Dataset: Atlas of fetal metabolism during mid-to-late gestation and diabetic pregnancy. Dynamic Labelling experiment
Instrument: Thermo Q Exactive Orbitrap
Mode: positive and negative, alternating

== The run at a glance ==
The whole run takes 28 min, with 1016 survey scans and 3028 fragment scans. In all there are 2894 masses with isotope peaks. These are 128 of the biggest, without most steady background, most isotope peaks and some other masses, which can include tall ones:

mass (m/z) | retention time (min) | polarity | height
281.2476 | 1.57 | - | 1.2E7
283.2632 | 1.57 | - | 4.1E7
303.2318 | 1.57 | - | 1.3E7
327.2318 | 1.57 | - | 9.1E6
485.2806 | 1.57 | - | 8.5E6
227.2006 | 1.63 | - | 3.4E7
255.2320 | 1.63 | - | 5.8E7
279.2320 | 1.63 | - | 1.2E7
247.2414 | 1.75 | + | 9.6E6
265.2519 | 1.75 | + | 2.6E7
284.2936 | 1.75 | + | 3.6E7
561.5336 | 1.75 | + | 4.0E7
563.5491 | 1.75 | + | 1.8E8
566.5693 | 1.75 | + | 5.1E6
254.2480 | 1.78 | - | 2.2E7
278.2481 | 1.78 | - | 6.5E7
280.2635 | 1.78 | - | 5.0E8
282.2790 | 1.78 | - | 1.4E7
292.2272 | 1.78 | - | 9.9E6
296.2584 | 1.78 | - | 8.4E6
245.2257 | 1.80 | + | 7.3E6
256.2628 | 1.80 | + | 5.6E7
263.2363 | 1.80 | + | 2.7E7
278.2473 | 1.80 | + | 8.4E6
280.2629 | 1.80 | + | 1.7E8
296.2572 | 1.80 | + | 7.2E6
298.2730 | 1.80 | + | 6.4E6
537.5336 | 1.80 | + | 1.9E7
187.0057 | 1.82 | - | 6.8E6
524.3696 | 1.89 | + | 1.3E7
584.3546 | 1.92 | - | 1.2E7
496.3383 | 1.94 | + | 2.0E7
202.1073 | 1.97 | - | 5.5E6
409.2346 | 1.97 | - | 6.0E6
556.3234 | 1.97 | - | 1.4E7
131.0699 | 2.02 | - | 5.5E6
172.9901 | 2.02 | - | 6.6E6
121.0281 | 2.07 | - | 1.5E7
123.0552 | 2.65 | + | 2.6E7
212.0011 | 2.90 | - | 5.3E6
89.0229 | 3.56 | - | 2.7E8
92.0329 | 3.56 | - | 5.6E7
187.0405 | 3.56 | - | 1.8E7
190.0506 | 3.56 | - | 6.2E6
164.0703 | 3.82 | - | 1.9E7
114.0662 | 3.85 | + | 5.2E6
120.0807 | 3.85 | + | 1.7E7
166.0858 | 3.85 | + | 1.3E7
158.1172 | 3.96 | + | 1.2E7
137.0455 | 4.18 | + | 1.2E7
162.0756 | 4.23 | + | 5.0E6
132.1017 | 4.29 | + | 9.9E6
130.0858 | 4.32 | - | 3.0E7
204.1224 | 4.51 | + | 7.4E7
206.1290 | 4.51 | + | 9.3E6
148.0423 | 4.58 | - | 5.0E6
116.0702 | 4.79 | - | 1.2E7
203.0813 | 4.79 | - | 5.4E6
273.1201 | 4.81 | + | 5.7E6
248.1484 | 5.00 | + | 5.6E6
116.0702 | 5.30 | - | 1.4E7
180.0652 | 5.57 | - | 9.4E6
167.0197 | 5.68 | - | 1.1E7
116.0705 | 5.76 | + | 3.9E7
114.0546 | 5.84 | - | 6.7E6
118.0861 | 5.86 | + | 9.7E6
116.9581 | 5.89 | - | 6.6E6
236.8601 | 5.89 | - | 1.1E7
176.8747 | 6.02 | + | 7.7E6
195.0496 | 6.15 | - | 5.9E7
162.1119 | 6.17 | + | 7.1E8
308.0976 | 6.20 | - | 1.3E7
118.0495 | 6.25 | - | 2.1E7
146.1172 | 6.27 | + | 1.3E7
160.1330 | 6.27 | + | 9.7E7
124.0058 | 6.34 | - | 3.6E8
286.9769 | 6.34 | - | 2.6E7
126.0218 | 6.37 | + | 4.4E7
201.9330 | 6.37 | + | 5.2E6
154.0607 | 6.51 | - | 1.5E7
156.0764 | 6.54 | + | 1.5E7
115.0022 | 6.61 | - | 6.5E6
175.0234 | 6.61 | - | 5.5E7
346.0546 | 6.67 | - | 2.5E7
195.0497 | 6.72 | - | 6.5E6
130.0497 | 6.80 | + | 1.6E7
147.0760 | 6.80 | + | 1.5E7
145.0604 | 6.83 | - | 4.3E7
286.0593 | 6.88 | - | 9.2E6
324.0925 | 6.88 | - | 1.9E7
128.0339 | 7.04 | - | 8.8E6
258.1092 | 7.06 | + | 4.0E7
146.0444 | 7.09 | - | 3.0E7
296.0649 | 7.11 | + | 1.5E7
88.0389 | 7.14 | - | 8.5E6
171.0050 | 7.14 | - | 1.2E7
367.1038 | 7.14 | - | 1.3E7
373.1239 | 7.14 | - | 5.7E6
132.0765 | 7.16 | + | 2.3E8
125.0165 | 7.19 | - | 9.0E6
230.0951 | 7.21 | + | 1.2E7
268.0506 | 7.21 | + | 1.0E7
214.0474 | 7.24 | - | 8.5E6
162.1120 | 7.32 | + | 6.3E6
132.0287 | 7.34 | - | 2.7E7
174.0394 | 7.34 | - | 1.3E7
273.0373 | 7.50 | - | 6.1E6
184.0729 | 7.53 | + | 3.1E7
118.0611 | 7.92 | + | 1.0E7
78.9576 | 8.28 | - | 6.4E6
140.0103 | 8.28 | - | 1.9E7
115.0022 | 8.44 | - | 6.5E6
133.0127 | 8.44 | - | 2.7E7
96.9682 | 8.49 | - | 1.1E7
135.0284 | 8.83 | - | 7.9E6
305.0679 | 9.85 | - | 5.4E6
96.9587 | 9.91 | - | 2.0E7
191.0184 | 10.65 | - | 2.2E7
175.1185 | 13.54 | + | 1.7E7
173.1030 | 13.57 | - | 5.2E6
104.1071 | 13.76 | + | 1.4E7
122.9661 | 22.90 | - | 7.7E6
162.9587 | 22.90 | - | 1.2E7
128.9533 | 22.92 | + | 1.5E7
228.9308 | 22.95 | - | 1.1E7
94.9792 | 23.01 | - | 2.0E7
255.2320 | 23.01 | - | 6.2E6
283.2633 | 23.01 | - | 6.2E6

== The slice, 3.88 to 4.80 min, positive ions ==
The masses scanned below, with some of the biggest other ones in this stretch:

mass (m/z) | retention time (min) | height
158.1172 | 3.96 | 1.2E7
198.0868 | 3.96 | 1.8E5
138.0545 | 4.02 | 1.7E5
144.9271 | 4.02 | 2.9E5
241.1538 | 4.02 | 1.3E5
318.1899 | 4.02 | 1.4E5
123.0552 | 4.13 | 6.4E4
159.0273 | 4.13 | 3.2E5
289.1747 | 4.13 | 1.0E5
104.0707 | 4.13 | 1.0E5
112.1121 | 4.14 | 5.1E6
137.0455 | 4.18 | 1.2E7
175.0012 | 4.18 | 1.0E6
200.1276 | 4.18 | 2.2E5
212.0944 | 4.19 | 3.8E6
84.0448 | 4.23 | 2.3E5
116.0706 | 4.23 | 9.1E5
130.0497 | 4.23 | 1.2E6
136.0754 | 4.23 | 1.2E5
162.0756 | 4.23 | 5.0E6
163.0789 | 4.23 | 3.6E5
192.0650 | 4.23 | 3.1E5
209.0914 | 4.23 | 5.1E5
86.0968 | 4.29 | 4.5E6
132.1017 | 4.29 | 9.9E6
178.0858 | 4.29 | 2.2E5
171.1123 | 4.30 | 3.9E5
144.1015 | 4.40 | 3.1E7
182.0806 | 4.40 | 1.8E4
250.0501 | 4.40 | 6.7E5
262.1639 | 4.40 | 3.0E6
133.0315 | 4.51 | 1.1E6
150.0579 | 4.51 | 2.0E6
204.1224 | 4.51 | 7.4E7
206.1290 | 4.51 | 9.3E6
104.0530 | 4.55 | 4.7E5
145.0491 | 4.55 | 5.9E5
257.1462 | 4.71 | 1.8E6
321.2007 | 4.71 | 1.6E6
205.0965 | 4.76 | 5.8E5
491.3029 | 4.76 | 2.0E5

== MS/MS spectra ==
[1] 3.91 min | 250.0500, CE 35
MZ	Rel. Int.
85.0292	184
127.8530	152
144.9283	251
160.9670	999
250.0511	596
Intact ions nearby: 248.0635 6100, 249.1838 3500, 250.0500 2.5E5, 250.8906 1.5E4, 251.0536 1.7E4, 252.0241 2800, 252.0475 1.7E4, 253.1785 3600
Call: Likely inorganic or metal-containing ion. (p = 0.65)

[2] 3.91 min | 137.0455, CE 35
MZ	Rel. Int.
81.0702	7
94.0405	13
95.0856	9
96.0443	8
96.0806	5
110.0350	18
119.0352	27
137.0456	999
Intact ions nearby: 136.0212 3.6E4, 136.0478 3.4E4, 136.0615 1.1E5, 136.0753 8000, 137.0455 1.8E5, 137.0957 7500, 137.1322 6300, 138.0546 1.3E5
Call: C5H5N4O+; most likely C5H4N4O as [M+H]+. No structure assigned. (p = 0.99). Class: Imidazopyrimidines.
Assigned peaks: 137.0456 = precursor | 119.0352 = C5H3N4+ (H2O lost) | 110.0350 = C4H4N3O+ (HCN lost) | 94.0405 = C4H4N3+ (HNCO lost)
Chance of each structure for C5H4N4O [M+H]+: Hypoxanthine, Oc1ncnc2nc[nH]c12: 0.43 | Allopurinol, Oc1ncnc2n[nH]cc12: 0.07 | none of these: 0.50

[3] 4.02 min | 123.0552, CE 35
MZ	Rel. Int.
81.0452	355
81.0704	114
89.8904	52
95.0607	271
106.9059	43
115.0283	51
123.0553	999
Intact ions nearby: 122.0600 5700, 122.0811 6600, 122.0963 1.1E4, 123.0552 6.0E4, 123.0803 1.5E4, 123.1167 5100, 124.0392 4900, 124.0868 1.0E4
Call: Likely imidazole propionate, O=C(O)CCc1c[nH]cn1 (C6H8N2O2, [M+H-H2O]+). (p = 0.78). Class: Azoles.
Assigned peaks: 123.0553 = precursor | 95.0607 = C5H7N2+ (CO lost) | 81.0452 = C4H5N2+ (C2H2O lost)
Chance of each structure for C6H8N2O2 [M+H-H2O]+: imidazole propionate, O=C(O)CCc1c[nH]cn1: 0.78 | none of these: 0.22

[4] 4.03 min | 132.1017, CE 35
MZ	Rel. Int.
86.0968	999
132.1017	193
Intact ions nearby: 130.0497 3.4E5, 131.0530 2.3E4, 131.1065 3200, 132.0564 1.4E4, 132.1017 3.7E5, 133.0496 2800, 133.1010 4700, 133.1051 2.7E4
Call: C6H14NO2+; most likely C6H13NO2 as [M+H]+. No structure assigned. (p = 0.72). Class: Carboxylic acids and derivatives.
Assigned peaks: 132.1017 = precursor | 86.0968 = C5H12N+ (CH2O2 lost)
Chance of each structure for C6H13NO2 [M+H]+: Leucine, CC(C)CC(N)C(=O)O: 0.27 | Isoleucine, CCC(C)C(N)C(=O)O: 0.05 | 1-[ethyl(methyl)amino]ethyl formate, CCN(C)C(C)OC=O: 0.04 | none of these: 0.64

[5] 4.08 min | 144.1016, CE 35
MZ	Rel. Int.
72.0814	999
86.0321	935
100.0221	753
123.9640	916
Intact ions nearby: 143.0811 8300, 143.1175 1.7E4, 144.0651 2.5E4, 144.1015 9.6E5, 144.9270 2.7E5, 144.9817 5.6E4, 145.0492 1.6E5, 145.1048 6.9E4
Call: Composition C7H14NO2+; not identified further. Some main peaks are unassigned, so the spectrum may be mixed.

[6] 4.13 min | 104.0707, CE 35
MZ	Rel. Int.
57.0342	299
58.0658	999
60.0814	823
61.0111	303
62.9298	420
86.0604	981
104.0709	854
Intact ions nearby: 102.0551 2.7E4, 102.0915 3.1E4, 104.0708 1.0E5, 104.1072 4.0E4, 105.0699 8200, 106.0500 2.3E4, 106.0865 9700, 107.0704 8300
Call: [M+H]+ of C4H9NO2; probably 3-aminoisobutanoic acid, CC(CN)C(=O)O or a near isomer. (p = 0.81). Class: Carboxylic acids and derivatives.
Assigned peaks: 104.0709 = precursor | 86.0604 = C4H8NO+ (H2O lost) | 60.0814 = C3H10N+ (CO2 lost) | 58.0658 = C3H8N+ (CH2O2 lost) | 57.0342 = C3H5O+ (CH5NO lost)
Chance of each structure for C4H9NO2 [M+H]+: 3-aminoisobutanoic acid, CC(CN)C(=O)O: 0.35 | none of these: 0.65

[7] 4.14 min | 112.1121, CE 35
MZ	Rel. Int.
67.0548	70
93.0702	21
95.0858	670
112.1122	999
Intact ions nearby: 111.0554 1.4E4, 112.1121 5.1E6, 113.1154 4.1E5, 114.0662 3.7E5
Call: Composition C7H14N+; not identified further. (p = 1.00).
Assigned peaks: 112.1122 = precursor | 95.0858 = C7H11+ (NH3 lost) | 67.0548 = C5H7+ (C2H7N lost)

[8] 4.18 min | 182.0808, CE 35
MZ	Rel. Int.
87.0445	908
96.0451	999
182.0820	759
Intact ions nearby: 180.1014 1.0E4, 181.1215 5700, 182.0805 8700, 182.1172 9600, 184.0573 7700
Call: Composition C9H12NO3+; not identified further. (p = 0.98).
Assigned peaks: 182.0820 = precursor | 96.0451 = C5H6NO+ (C4H6O2 lost) | 87.0445 = C4H7O2+ (C5H5NO lost)
Chance of each structure for C9H11NO3 [M+H]+: 4-(4-oxo-1-pyridinyl)butanoic acid, O=C(O)CCCn1ccc(=O)cc1: 0.37 | O=C([O-])CCC[n+]1cccc(O)c1 (in silico): 0.03 | none of these: 0.60

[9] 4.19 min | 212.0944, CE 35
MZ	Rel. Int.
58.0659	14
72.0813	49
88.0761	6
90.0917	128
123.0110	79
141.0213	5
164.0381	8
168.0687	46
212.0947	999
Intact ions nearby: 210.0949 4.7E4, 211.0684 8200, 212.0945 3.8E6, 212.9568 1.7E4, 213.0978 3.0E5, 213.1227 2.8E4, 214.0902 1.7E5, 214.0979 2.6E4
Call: Composition C7H18NO4S+; not identified further. (p = 1.00). Class: Organic sulfonic acids and derivatives.
Assigned peaks: 212.0947 = precursor | 168.0687 = C5H14NO3S+ (C2H4O lost) | 164.0381 = C5H10NO3S+ | 141.0213 = C3H9O4S+ (C4H9N lost) | 123.0110 = C3H7O3S+ (C4H11NO lost) | 90.0917 = C4H12NO+ (C3H6O3S lost) | 88.0761 = C4H10NO+ (C3H8O3S lost) | 72.0813 = C4H10N+ (C3H8O4S lost) | 58.0659 = C3H8N+ (C4H10O4S lost)

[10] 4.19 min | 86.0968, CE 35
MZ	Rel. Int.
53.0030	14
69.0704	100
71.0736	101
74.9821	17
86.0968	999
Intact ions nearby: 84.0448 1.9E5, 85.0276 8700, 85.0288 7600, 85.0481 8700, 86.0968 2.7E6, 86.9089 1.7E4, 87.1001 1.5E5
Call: Comes out with scan 4, whose fragments include this mass, so it may be a piece broken off in the ion source. Going by this scan only: Ion formula probably C5H12N+. (p = 0.82).
Assigned peaks: 86.0968 = precursor | 69.0704 = C5H9+ (NH3 lost)
Chance of each structure for C5H11N [M+H]+: Piperidine, C1CCNCC1: 0.10 | 3-methylbut-3-en-2-amine, C=C(C)C(C)N: 0.04 | none of these: 0.86

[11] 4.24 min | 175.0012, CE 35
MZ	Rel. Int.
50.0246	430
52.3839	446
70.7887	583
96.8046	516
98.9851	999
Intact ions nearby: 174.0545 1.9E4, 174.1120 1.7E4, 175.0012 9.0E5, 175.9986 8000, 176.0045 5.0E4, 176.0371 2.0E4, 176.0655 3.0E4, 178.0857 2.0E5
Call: This mass peaks at the same time as that of scan 2, and the two masses fit one molecule, C5H4N4O, as [M+H]+ there and [M+K]+ here. So this ion is probably C5H4KN4O+.

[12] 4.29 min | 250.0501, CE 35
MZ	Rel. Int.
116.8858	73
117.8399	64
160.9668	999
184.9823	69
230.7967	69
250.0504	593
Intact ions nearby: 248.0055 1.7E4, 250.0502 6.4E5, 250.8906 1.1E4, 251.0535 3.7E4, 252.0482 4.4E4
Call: Likely inorganic or metal-containing ion. (p = 0.65)

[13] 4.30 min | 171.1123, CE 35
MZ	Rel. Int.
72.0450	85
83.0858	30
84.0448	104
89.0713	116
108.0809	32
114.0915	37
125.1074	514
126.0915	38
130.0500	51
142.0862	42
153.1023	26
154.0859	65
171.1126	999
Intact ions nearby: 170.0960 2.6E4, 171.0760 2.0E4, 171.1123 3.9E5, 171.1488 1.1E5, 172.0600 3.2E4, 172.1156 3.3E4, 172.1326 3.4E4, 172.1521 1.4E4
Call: Composition C8H15N2O2+; not identified further. (p = 0.99).
Assigned peaks: 171.1126 = precursor | 154.0859 = C8H12NO2+ (NH3 lost) | 153.1023 = C8H13N2O+ (H2O lost) | 142.0862 = C7H12NO2+ (CH3N lost) | 126.0915 = C7H12NO+ (CH3NO lost) | 125.1074 = C7H13N2+ (CH2O2 lost) | 114.0915 = C6H12NO+ (C2H3NO lost) | 108.0809 = C7H10N+ (CH5NO2 lost) | 89.0713 = C3H9N2O+ (C5H6O lost) | 84.0448 = C4H6NO+ (C4H9NO lost) | 83.0858 = C6H11+ (C2H4N2O2 lost) | 72.0450 = C3H6NO+ (C5H9NO lost)

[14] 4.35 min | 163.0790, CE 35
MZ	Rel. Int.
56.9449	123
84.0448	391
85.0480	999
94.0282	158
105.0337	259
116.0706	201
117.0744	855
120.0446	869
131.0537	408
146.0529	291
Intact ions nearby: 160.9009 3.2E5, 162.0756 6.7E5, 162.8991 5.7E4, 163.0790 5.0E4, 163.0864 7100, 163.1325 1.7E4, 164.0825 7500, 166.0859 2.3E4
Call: Composition C6H12NO4+; not identified further. What was isolated is the M+1 isotope of that ion. The spectrum may be mixed.

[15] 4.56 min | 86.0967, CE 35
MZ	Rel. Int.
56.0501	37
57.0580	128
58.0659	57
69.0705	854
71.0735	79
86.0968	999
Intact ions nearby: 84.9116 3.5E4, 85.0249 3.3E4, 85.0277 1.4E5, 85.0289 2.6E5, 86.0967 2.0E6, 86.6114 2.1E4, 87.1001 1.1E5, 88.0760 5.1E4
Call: This mass peaks at the same time as that of scan 4, whose fragments include this mass, so it may be a piece formed before the scan. Without that clue: C5H12N+; most likely C5H11N as [M+H]+. No structure assigned. (p = 0.82).
Assigned peaks: 86.0968 = precursor | 69.0705 = C5H9+ (NH3 lost) | 58.0659 = C3H8N+ (C2H4 lost) | 56.0501 = C3H6N+ (C2H6 lost)

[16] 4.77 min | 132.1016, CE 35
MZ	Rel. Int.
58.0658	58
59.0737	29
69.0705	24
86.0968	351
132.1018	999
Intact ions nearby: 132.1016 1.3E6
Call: [M+H]+ of C6H13NO2; a weak lead is Isoleucine, CCC(C)C(N)C(=O)O or something close to it. (p = 0.52). Class: Carboxylic acids and derivatives.
Assigned peaks: 132.1018 = precursor | 86.0968 = C5H12N+ (CH2O2 lost) | 69.0705 = C5H9+ (CH5NO2 lost) | 58.0658 = C3H8N+ (C3H6O2 lost)

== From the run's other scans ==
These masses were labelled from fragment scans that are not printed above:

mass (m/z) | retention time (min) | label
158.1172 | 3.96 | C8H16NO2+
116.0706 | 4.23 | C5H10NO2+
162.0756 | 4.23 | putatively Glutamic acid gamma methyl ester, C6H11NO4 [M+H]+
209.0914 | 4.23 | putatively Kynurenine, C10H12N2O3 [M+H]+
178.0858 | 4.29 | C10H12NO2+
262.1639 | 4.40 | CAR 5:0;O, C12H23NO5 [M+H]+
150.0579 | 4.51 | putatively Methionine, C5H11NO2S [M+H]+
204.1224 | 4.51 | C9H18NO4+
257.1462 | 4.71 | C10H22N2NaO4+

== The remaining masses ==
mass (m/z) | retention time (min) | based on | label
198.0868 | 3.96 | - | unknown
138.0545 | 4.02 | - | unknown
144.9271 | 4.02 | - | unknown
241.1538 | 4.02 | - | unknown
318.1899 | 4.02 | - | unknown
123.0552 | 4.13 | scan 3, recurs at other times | likely imidazole propionate, C6H8N2O2 [M+H-H2O]+ (perhaps background, or a peak's tail)
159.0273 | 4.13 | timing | probably [M+Na]+ of the molecule that gives 137.0455 (C5H4N4O)
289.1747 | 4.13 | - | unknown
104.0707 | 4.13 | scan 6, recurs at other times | likely 3-aminoisobutanoic acid or an isomer, C4H9NO2 [M+H]+ (perhaps background, or a peak's tail)
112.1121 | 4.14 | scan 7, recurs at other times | C7H14N+ (perhaps background, or a peak's tail)
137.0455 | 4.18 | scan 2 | probably C5H4N4O [M+H]+
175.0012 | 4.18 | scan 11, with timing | probably [M+K]+ of the molecule that gives 137.0455 (C5H4N4O)
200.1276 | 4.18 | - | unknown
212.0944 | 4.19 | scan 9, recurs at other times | C7H18NO4S+ (perhaps background, or a peak's tail)
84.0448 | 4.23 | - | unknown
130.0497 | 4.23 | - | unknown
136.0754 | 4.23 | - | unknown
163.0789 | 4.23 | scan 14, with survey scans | probably an isotope peak of 162.0756
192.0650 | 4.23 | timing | probably [M+H-NH3]+ of the molecule that gives 209.0914 (putatively Kynurenine)
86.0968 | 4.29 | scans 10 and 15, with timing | C5H12N+, probably an in-source fragment of the molecule that gives 132.1017 (tentatively Isoleucine or an isomer)
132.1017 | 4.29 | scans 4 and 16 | tentatively Isoleucine or an isomer, C6H13NO2 [M+H]+
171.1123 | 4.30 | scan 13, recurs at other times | C8H15N2O2+ (perhaps background, or a peak's tail)
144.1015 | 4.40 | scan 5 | probably C7H14NO2+ (the spectrum may be mixed)
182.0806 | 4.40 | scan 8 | C9H12NO3+
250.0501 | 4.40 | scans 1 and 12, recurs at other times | probably an inorganic or metal-containing ion (perhaps background, or a peak's tail)
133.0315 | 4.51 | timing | probably [M+H-NH3]+ of the molecule that gives 150.0579 (putatively Methionine)
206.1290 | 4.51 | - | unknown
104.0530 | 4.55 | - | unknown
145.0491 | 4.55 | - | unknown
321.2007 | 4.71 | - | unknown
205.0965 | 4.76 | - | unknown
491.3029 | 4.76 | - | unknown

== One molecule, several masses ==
- At 4.18 min, 3 masses probably come from one molecule, C5H4N4O: 137.0455 [M+H]+, 159.0273 [M+Na]+ and 175.0012 [M+K]+.
- At 4.23 min, 2 masses probably come from one molecule, putatively Kynurenine (C10H12N2O3): 209.0914 [M+H]+ and 192.0650 [M+H-NH3]+.
- At 4.29 min, 2 masses probably come from one molecule, tentatively Isoleucine or an isomer (C6H13NO2): 132.1017 [M+H]+ and 86.0968 fragment.
- At 4.51 min, 2 masses probably come from one molecule, putatively Methionine (C5H11NO2S): 150.0579 [M+H]+ and 133.0315 [M+H-NH3]+.